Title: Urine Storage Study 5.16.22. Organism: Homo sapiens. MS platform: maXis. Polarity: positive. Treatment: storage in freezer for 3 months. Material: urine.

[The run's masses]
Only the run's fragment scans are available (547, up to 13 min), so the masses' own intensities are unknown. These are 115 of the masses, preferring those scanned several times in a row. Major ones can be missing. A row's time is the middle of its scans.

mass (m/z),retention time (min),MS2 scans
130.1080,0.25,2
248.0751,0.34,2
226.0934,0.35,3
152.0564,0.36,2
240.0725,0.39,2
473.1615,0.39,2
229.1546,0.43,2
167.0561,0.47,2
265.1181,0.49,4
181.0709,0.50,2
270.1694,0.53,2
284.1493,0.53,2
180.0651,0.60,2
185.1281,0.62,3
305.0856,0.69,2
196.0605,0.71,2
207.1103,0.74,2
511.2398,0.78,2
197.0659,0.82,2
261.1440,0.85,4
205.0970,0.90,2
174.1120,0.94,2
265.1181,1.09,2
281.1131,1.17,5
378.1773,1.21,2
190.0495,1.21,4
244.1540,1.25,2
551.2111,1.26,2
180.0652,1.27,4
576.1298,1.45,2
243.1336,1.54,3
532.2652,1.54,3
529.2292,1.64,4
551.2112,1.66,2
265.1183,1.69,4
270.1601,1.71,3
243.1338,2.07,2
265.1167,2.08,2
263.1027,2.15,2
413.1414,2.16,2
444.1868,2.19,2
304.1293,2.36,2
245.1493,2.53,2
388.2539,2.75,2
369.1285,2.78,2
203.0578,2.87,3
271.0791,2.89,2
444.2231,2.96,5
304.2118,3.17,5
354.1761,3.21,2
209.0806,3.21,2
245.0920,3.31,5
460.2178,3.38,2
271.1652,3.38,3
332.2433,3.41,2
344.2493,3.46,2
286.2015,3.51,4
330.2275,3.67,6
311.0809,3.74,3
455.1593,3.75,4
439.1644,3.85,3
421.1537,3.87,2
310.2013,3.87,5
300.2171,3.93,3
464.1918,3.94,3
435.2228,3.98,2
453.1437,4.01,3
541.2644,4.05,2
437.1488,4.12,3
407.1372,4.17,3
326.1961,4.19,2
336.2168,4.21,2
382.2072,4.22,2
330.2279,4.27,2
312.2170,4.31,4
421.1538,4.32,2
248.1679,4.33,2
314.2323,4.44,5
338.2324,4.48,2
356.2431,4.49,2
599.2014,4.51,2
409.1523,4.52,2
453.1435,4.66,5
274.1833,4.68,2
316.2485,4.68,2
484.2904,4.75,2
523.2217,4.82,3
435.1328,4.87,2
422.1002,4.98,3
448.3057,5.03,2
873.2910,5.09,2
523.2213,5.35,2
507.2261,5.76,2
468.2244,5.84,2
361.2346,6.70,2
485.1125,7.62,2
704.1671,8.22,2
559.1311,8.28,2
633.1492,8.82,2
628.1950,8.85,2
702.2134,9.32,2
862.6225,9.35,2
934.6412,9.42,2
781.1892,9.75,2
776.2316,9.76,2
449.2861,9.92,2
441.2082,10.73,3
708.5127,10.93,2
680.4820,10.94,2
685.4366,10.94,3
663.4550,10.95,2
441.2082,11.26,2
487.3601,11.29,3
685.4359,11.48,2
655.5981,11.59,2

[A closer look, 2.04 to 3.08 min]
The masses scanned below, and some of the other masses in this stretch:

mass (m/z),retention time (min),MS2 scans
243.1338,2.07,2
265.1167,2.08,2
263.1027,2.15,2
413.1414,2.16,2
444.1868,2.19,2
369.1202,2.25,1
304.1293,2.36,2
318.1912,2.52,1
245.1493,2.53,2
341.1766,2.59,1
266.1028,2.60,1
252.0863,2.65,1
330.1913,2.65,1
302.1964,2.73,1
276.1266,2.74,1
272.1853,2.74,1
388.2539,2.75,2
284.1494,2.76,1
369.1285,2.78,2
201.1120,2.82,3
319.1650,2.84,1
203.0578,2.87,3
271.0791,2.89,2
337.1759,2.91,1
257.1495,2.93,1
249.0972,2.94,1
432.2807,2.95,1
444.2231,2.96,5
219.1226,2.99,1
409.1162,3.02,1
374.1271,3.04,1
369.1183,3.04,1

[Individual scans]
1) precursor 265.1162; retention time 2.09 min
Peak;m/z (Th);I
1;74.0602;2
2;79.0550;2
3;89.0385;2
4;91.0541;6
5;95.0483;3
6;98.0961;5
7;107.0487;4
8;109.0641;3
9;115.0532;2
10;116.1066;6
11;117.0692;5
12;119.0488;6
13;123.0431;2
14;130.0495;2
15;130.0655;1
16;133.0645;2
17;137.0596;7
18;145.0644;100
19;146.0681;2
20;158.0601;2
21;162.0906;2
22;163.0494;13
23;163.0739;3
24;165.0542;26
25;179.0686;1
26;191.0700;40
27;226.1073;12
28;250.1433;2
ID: Ion C11H18N2NaO4+, likely [M+Na]+ of C11H18N2O4; structure open. This ion alone may not settle the call. Confidence 0.90.
Assigned peaks: 226.1073: C11H16NO4+ (H2NNa lost) | 191.0700: C11H11O3+ | 165.0542: C9H9O3+ | 163.0494: C8H7N2O2+ | 145.0644: C10H9O+ | 137.0596: C8H9O2+ | 119.0488: C8H7O+ | 117.0692: C9H9+ | 116.1066: C6H14NO+ | 98.0961: C6H12N+ | 91.0541: C7H7+

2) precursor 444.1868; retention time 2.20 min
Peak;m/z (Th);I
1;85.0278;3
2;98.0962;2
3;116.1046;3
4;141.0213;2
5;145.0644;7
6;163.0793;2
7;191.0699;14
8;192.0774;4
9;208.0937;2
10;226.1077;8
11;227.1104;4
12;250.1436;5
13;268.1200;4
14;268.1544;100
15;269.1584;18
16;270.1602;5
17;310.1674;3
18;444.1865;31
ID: Tentatively CC(C)NCC(COc1ccc(CC(=O)O)cc1)OC1OC(C(=O)O)C(O)C(O)C1O or a related isomer (C20H29NO10, [M+H]+). Confidence 0.69.
Assigned peaks: 444.1865: precursor | 268.1544: C14H22NO4+ | 250.1436: C14H20NO3+ | 226.1077: C11H16NO4+ | 191.0699: C11H11O3+ | 145.0644: C10H9O+

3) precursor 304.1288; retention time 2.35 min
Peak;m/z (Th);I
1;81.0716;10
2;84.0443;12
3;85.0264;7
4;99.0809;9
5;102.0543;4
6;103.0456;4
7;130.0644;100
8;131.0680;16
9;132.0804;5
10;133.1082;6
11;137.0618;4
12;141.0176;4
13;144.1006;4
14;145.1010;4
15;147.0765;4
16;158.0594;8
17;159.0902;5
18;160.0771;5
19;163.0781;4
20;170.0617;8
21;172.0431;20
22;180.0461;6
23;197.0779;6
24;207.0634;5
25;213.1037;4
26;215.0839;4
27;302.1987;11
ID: Ion C15H18N3O4+, likely [M+H]+ of C15H17N3O4; structure open. A better scan would help confirm this. Confidence 0.76.
Chance of each structure for C15H17N3O4 [M+H]+: 0.32 indol-3-ylacetylglutamine, NC(=O)CCC(NC(=O)Cc1c[nH]c2ccccc12)C(=O)O | 0.03 NC(=O)CCC(NC(=O)Cc1cc2ccccc2[nH]1)C(=O)O | 0.65 other
Assigned peaks: 159.0902: C10H11N2+ | 158.0594: C10H8NO+ | 144.1006: C7H14NO2+ | 141.0176: C6H5O4+ | 132.0804: C9H10N+ | 130.0644: C9H8N+ | 102.0543: C4H8NO2+ | 99.0809: C6H11O+ | 84.0443: C4H6NO+

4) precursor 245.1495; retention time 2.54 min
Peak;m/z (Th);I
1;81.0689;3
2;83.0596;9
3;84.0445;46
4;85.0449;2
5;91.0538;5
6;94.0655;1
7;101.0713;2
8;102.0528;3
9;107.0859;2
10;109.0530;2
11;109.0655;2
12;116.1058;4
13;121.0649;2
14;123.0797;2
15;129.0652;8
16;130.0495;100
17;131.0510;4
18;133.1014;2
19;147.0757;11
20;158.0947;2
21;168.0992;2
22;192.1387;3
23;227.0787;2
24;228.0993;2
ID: Likely hexanoylglutamine, CCCCCC(=O)NC(CCC(N)=O)C(=O)O (C11H20N2O4, [M+H]+). Confidence 0.77. Likely class: Carboxylic acids and derivatives.
Chance of each structure for C11H20N2O4 [M+H]+: 0.77 hexanoylglutamine, CCCCCC(=O)NC(CCC(N)=O)C(=O)O | 0.23 other
Assigned peaks: 147.0757: C5H11N2O3+ (C6H10O lost) | 130.0495: C5H8NO3+ | 129.0652: C5H9N2O2+ | 116.1058: C6H14NO+ | 91.0538: C7H7+ | 84.0445: C4H6NO+ | 83.0596: C4H7N2+

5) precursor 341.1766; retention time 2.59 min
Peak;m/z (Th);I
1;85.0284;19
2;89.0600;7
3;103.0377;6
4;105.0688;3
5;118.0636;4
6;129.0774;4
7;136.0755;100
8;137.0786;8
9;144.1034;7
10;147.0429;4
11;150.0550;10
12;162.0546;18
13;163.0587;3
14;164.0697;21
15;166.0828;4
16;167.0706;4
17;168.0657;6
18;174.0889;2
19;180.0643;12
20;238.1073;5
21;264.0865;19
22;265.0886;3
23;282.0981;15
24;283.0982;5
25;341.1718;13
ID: Small ions: 136.0755 C8H10NO+, 89.0600 C4H9O2+, 85.0284 C4H5O2+. Often a marker: 136.0755 (tyrosine immonium); isomers are possible.

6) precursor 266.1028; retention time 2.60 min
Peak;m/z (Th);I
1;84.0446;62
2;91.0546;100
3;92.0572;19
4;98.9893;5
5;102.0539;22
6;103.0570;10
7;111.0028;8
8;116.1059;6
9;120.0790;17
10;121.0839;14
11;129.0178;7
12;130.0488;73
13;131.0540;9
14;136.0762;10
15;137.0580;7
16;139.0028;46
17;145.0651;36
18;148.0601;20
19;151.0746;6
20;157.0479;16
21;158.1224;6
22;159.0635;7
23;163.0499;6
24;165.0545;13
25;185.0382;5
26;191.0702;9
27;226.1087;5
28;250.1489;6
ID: Ion C13H16NO5+, likely [M+H]+ of C13H15NO5; structure open. Confidence 0.97.
Chance of each structure for C13H15NO5 [M+H]+: 0.32 N-Phenylacetylglutamic acid, O=C(O)CCC(NC(=O)Cc1ccccc1)C(=O)O | 0.68 other
Assigned peaks: 191.0702: C11H11O3+ (C2H5NO2 lost) | 165.0545: C9H9O3+ | 151.0746: C9H11O2+ | 148.0601: C5H10NO4+ | 145.0651: C10H9O+ | 136.0762: C8H10NO+ | 130.0488: C5H8NO3+ | 129.0178: C5H5O4+ | 102.0539: C4H8NO2+ | 91.0546: C7H7+ | 84.0446: C4H6NO+

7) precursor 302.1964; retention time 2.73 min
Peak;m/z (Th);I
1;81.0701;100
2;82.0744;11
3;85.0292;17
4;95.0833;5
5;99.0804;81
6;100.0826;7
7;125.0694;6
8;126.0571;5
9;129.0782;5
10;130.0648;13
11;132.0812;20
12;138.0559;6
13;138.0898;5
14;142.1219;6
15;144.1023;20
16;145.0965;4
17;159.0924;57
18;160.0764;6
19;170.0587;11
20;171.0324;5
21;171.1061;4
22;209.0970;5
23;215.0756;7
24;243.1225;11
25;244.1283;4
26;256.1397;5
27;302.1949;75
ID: Ion C15H28NO5+, likely [M+H]+ of C15H27NO5; structure open. A better scan would help confirm this. Confidence 0.87.
Chance of each structure for C15H27NO5 [M+H]+: 0.11 CC1CCCC(CC(=O)OC(CC(=O)[O-])C[N+](C)(C)C)O1 (in silico) | 0.03 CCC1CCC(CC(=O)OC(CC(=O)[O-])C[N+](C)(C)C)O1 (in silico) | 0.86 other
Assigned peaks: 302.1949: precursor | 243.1225: C12H19O5+ (C3H9N lost) | 144.1023: C7H14NO2+ | 142.1219: C8H16NO+ | 132.0812: C9H10N+ | 130.0648: C9H8N+ | 99.0804: C6H11O+ | 81.0701: C6H9+

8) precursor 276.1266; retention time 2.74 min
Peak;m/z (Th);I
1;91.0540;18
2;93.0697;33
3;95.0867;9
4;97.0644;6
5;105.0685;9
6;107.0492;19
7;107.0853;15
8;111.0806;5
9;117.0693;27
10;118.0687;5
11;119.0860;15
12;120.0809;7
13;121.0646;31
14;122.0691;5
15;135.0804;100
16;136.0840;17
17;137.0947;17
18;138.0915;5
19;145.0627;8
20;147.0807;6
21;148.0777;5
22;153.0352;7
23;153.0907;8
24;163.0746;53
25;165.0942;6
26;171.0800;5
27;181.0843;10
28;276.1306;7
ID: Tentative composition C12H22NO4S+. Confidence 0.66.
Assigned peaks: 171.0800: C12H11O+ | 165.0942: C7H17O2S+ | 163.0746: C10H11O2+ | 153.0907: C9H13O2+ | 147.0807: C10H11O+ | 137.0947: C9H13O+ | 135.0804: C9H11O+ | 121.0646: C8H9O+ | 119.0860: C9H11+ | 117.0693: C9H9+ | 111.0806: C7H11O+ | 107.0853: C8H11+ | 107.0492: C7H7O+ | 97.0644: C6H9O+ | 93.0697: C7H9+ | 91.0540: C7H7+

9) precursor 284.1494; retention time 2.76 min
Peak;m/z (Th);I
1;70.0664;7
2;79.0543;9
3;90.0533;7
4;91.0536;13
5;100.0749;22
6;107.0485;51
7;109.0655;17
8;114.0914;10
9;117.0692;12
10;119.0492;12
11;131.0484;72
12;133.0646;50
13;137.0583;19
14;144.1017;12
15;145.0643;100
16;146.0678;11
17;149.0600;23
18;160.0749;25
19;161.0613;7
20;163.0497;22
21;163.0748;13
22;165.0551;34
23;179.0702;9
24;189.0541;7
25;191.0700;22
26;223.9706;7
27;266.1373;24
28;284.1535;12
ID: Ion C14H22NO5+, likely [M+H]+ of C14H21NO5; structure open. Confidence 0.76.
Chance of each structure for C14H21NO5 [M+H]+: 0.14 CC(C)N(O)CC(O)COc1ccc(CC(=O)O)cc1 (in silico) | 0.86 other
Assigned peaks: 266.1373: C14H20NO4+ (H2O lost) | 191.0700: C11H11O3+ | 189.0541: C11H9O3+ | 179.0702: C10H11O3+ | 165.0551: C9H9O3+ | 163.0748: C10H11O2+ | 149.0600: C9H9O2+ | 145.0643: C10H9O+ | 144.1017: C7H14NO2+ | 133.0646: C9H9O+ | 131.0484: C9H7O+ | 119.0492: C8H7O+ | 117.0692: C9H9+ | 114.0914: C6H12NO+ | 107.0485: C7H7O+ | 100.0749: C5H10NO+ | 91.0536: C7H7+ | 79.0543: C6H7+

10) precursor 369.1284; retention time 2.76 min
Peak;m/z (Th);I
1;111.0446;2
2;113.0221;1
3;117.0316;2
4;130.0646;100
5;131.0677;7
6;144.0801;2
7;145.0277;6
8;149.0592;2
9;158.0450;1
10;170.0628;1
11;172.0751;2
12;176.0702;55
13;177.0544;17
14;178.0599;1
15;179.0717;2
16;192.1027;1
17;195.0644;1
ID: Ion C16H21N2O8+, likely [M+NH4]+ of C16H17NO8; structure open. Confidence 0.78.
Chance of each structure for C16H17NO8 [M+NH4]+: 0.13 Indolylacetylglucuronide, O=C(Cc1c[nH]c2ccccc12)OC1OC(C(=O)O)C(O)C(O)C1O | 0.04 O=C(O)Cc1cn(C2OC(C(=O)O)C(O)C(O)C2O)c2ccccc12 (in silico) | 0.83 other
Assigned peaks: 177.0544: C10H9O3+ | 176.0702: C10H10NO2+ | 145.0277: C9H5O2+ | 130.0646: C9H8N+

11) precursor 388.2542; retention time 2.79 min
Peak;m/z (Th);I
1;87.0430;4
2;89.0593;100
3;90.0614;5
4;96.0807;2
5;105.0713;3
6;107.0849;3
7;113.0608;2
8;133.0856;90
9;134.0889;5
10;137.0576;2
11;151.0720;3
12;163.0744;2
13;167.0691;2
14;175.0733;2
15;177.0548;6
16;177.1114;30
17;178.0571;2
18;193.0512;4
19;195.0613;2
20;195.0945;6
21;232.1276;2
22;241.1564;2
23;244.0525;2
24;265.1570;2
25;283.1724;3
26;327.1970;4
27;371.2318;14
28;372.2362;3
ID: Likely Octaethylene glycol, OCCOCCOCCOCCOCCOCCOCCOCCO (C16H34O9, [M+NH4]+). Confidence 0.88.
Chance of each structure for C16H34O9 [M+NH4]+: 0.88 Octaethylene glycol, OCCOCCOCCOCCOCCOCCOCCOCCO | 0.12 other
Assigned peaks: 177.1114: C8H17O4+ | 177.0548: C10H9O3+ | 133.0856: C6H13O3+ | 89.0593: C4H9O2+ | 87.0430: C4H7O2+

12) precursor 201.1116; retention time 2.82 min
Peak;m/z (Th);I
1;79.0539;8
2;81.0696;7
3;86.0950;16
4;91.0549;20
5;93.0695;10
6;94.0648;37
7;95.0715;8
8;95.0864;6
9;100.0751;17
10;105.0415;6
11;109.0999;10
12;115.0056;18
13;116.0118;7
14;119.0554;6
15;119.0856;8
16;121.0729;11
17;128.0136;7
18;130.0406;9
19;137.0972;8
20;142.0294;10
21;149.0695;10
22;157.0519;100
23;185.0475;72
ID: Small ions: 94.0648 C6H8N+, 93.0695 C7H9+, 81.0696 C6H9+, 79.0539 C6H7+.

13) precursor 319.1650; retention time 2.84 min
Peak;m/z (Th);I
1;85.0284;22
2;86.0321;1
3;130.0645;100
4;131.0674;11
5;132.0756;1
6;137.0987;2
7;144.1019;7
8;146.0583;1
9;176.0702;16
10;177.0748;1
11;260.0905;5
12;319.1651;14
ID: Tentatively C[N+](C)(C)CC(CC(=O)[O-])OC(=O)Cc1c[nH]c2ccccc12 (C17H22N2O4, [M+H]+). Confidence 0.64.
Chance of each structure for C17H22N2O4 [M+H]+: 0.64 C[N+](C)(C)CC(CC(=O)[O-])OC(=O)Cc1c[nH]c2ccccc12 | 0.36 other
Assigned peaks: 319.1651: precursor | 260.0905: C14H14NO4+ (C3H9N lost) | 176.0702: C10H10NO2+ | 144.1019: C7H14NO2+ | 130.0645: C9H8N+ | 85.0284: C4H5O2+

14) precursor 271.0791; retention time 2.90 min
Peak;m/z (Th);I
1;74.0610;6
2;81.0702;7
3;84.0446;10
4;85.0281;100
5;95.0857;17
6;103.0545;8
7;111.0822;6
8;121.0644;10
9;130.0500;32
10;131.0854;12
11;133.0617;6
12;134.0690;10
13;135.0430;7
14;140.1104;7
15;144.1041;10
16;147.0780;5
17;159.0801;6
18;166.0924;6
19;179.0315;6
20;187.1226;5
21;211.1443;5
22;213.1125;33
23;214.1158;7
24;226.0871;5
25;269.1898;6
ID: Ion C10H16NaO7+, likely [M+Na]+ of C10H16O7; structure open. This ion alone may not settle the call. Confidence 0.89.
Assigned peaks: 179.0315: C7H8NaO4+ (C3H8O3 lost) | 147.0780: C8H12NaO+ | 135.0430: C8H7O2+ | 133.0617: C7H10NaO+ | 121.0644: C8H9O+ | 103.0545: C8H7+ | 95.0857: C7H11+ | 85.0281: C4H5O2+ | 81.0702: C6H9+

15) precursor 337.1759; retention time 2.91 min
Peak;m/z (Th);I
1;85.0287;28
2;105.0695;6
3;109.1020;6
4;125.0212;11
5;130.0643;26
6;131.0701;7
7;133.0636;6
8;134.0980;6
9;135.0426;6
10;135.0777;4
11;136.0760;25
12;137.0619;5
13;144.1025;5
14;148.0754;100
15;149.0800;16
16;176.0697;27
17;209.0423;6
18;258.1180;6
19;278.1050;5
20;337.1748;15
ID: Tentative composition C17H25N2O5+. Confidence 0.66.
Chance of each structure for C17H24N2O5 [M+H]+: 0.14 C[N+](C)(C)CC(CC(=O)[O-])OC(=O)CCC(=O)Nc1ccccc1 (in silico) | 0.86 other
Assigned peaks: 337.1748: precursor | 176.0697: C10H10NO2+ | 148.0754: C9H10NO+ | 136.0760: C8H10NO+ | 133.0636: C9H9O+ | 130.0643: C9H8N+ | 105.0695: C8H9+ | 85.0287: C4H5O2+

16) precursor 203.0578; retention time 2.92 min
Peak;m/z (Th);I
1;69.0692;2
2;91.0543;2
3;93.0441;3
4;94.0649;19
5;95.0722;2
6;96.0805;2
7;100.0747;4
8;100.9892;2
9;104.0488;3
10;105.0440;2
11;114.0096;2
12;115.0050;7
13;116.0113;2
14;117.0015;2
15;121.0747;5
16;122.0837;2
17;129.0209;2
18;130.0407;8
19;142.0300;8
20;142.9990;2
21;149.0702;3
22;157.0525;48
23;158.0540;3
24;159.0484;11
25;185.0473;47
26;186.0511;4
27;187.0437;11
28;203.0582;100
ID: Ion C8H12ClN2O2+, likely [M+H]+ of C8H11ClN2O2; structure open. Confidence 0.96.
Chance of each structure for C8H11ClN2O2 [M+H]+: 0.41 2-butyl-5-chloro-1H-imidazole-4-carboxylic acid, CCCCc1nc(C(=O)O)c(Cl)[nH]1 | 0.59 other
Assigned peaks: 203.0582: precursor | 185.0473: C8H10ClN2O+ (H2O lost) | 157.0525: C7H10ClN2+ (CH2O2 lost) | 149.0702: C8H9N2O+ | 130.0407: C6H9ClN+ (C2H3NO2 lost) | 129.0209: C5H6ClN2+ (C3H6O2 lost) | 121.0747: C7H9N2+ (CH3ClO2 lost) | 115.0050: C4H4ClN2+ (C4H8O2 lost) | 104.0488: C7H6N+ | 100.0747: C5H10NO+ | 94.0649: C6H8N+ | 93.0441: C5H5N2+ | 91.0543: C7H7+ | 69.0692: C5H9+

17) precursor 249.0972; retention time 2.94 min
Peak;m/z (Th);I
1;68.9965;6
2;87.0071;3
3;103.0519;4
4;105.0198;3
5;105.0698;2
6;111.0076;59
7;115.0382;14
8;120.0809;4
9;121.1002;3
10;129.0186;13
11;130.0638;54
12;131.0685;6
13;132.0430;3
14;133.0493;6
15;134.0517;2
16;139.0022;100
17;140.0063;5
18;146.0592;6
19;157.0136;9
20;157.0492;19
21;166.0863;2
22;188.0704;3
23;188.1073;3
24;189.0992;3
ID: Comes out with scan 14, and the two masses fit one molecule, C10H16O7, as [M+Na]+ there and [M+H]+ here. That would make the ion C10H17O7+.

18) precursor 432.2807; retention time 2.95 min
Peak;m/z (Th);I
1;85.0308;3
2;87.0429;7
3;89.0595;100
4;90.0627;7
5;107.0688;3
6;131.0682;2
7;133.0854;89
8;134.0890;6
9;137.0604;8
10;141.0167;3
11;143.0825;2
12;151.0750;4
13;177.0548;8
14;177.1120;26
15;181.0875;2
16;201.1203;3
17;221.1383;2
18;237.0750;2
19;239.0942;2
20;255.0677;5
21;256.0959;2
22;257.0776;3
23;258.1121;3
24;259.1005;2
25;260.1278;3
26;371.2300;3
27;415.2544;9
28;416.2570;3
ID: Likely Nonaethylene glycol, OCCOCCOCCOCCOCCOCCOCCOCCOCCO (C18H38O10, [M+NH4]+). Confidence 0.85. Likely class: Organooxygen compounds.
Chance of each structure for C18H38O10 [M+NH4]+: 0.85 Nonaethylene glycol, OCCOCCOCCOCCOCCOCCOCCOCCOCCO | 0.15 other
Assigned peaks: 415.2544: C18H39O10+ (NH3 lost) | 177.1120: C8H17O4+ | 177.0548: C10H9O3+ | 133.0854: C6H13O3+ | 89.0595: C4H9O2+ | 87.0429: C4H7O2+

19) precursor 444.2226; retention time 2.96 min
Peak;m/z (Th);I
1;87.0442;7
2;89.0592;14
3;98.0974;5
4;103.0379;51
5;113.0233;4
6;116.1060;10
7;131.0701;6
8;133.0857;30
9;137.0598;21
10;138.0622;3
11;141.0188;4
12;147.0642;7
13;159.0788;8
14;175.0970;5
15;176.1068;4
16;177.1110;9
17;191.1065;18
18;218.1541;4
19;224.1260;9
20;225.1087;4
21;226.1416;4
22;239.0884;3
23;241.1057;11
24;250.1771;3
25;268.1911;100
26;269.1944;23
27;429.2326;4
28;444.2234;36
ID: Neutral losses: C6H8O6 to 268.1911. Small ions: 137.0598 C8H9O2+, 133.0857 C6H13O3+, 131.0701 C6H11O3+, 103.0379 C4H7O3+, 89.0592 C4H9O2+, 87.0442 C4H7O2+. Often a marker: 133.0857 (polyethylene glycol unit); isomers are possible.

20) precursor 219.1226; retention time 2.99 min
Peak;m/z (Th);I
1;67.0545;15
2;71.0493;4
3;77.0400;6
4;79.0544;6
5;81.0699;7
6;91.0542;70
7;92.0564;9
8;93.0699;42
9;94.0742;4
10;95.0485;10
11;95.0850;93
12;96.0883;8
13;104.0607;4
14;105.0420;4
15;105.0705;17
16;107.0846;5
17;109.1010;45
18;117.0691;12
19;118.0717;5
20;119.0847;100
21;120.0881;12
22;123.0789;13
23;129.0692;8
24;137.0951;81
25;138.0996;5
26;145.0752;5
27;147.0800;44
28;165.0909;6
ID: Ion C10H19O5+, likely [M+H]+ of C10H18O5; structure open. Confidence 0.99.
Chance of each structure for C10H18O5 [M+H]+: 0.07 5-Hydroxysebacate, O=C(O)CCCCC(O)CCCC(=O)O | 0.04 Hydroxysebacic acid, O=C(O)CCCCCCC(O)CC(=O)O | 0.89 other
Assigned peaks: 165.0909: C10H13O2+ (3 H2O lost) | 147.0800: C10H11O+ | 137.0951: C9H13O+ | 129.0692: C10H9+ | 119.0847: C9H11+ | 117.0691: C9H9+ | 109.1010: C8H13+ | 107.0846: C8H11+ | 105.0705: C8H9+ | 95.0850: C7H11+ | 95.0485: C6H7O+ | 93.0699: C7H9+ | 91.0542: C7H7+ | 81.0699: C6H9+ | 79.0544: C6H7+ | 67.0545: C5H7+

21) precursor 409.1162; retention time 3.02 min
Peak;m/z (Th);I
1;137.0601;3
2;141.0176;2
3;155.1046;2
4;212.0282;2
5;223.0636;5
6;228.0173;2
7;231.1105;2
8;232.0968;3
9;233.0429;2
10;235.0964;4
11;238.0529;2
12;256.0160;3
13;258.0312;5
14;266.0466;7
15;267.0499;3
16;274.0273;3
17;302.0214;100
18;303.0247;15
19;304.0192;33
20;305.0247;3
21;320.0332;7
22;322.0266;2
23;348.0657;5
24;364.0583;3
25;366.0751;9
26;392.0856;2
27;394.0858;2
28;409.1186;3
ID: Tentative composition C19H22ClN2O6+. Some main peaks are unassigned, so the spectrum may be mixed.

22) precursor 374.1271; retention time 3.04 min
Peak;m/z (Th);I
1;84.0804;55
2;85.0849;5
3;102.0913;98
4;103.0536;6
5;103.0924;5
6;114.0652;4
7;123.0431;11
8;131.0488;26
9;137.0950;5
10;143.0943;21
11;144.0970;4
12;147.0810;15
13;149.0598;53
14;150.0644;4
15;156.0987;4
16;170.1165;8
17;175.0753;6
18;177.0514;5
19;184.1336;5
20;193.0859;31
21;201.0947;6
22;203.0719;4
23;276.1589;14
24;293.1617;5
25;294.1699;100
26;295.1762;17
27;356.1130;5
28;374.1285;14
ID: Ion C16H24NO7S+, likely [M+H]+ of C16H23NO7S; structure open. Confidence 0.91.
Chance of each structure for C16H23NO7S [M+H]+: 0.46 O=C(CCCCc1ccc(O)c(OS(=O)(=O)O)c1)N1CCC(O)CC1 | 0.03 O=C(CCCCc1ccc(O)c(OS(=O)(=O)O)c1)N1CCCC(O)C1 (in silico) | 0.51 other
Assigned peaks: 374.1285: precursor | 294.1699: C16H24NO4+ (SO3 lost) | 276.1589: C16H22NO3+ (H2O4S lost) | 201.0947: C10H17O2S+ | 193.0859: C11H13O3+ | 184.1336: C10H18NO2+ | 175.0753: C11H11O2+ | 170.1165: C9H16NO2+ | 149.0598: C9H9O2+ | 147.0810: C10H11O+ | 137.0950: C9H13O+ | 131.0488: C9H7O+ | 123.0431: C7H7O2+ | 103.0536: C8H7+ | 102.0913: C5H12NO+ | 84.0804: C5H10N+

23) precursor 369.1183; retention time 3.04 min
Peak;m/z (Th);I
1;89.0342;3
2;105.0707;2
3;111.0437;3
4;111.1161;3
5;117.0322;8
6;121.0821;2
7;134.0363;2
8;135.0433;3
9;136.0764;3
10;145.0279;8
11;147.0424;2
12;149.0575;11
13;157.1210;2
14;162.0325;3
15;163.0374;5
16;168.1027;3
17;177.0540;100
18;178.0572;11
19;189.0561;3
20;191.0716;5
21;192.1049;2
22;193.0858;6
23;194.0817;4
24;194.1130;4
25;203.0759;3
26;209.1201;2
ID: Likely 3-O-Feruloylquinic acid, COc1cc(C=CC(=O)OC2CC(O)(C(=O)O)CC(O)C2O)ccc1O or a close isomer (C17H20O9, [M+H]+). A better scan would help confirm this. Confidence 0.72.
Chance of each structure for C17H20O9 [M+H]+: 0.46 3-O-Feruloylquinic acid, COc1cc(C=CC(=O)OC2CC(O)(C(=O)O)CC(O)C2O)ccc1O | 0.12 Methyl chlorogenate, COC(=O)C1(O)CC(O)C(O)C(OC(=O)C=Cc2ccc(O)c(O)c2)C1 | 0.11 COc1ccc(C=CC(=O)OC2CC(O)(C(=O)O)CC(O)C2O)cc1O | 0.07 COc1ccc(C=CC(=O)OC2C(O)CC(O)(C(=O)O)CC2O)cc1O | 0.24 other
Assigned peaks: 193.0858: C11H13O3+ | 177.0540: C10H9O3+ | 145.0279: C9H5O2+ | 117.0322: C8H5O+

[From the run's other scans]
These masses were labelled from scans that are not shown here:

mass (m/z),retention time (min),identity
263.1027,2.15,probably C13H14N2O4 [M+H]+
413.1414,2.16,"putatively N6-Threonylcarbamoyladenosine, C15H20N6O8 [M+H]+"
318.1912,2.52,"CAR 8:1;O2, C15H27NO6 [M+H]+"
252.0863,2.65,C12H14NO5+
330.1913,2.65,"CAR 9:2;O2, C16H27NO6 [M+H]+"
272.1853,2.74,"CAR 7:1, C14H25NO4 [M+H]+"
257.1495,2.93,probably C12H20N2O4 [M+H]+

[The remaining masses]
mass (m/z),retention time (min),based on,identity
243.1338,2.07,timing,probably [M+H]+ of the molecule that gives 265.1167 (C11H18N2O4)
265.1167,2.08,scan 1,probably C11H18N2O4 [M+Na]+
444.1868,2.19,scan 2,"tentatively CC(C)NCC(COc1ccc(CC(=O)O)cc1)OC1OC(C(=O)O)C(O)C(O)C1O or an isomer, C20H29NO10 [M+H]+"
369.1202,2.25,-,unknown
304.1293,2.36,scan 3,probably C15H17N3O4 [M+H]+
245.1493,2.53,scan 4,"likely hexanoylglutamine, C11H20N2O4 [M+H]+"
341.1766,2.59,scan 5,unknown
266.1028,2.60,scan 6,probably C13H15NO5 [M+H]+
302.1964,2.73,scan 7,probably C15H27NO5 [M+H]+
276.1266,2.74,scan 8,tentatively C12H22NO4S+
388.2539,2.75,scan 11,"likely Octaethylene glycol, C16H34O9 [M+NH4]+, usually a lab contaminant"
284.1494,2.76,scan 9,probably C14H21NO5 [M+H]+
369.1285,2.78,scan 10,probably C16H17NO8 [M+NH4]+
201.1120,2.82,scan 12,unknown
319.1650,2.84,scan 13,"tentatively C[N+](C)(C)CC(CC(=O)[O-])OC(=O)Cc1c[nH]c2ccccc12, C17H22N2O4 [M+H]+"
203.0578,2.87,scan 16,probably C8H11ClN2O2 [M+H]+
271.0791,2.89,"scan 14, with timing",probably [M+Na]+ of the molecule that gives 249.0972 (C10H16O7)
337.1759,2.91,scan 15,tentatively C17H25N2O5+
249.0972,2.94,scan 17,probably C10H16O7 [M+H]+
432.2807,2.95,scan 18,"likely Nonaethylene glycol, C18H38O10 [M+NH4]+, usually a lab contaminant"
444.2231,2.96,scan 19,unknown
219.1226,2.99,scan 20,probably C10H18O5 [M+H]+
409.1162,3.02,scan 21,tentatively C19H22ClN2O6+ (the spectrum may be mixed)
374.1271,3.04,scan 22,probably C16H23NO7S [M+H]+
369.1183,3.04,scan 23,"likely 3-O-Feruloylquinic acid or an isomer, C17H20O9 [M+H]+"

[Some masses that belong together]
- At 2.08 min, 2 masses probably come from one molecule, C11H18N2O4: 265.1167 [M+Na]+ and 243.1338 [M+H]+.
- At 2.94 min, 2 masses probably come from one molecule, C10H16O7: 249.0972 [M+H]+ and 271.0791 [M+Na]+.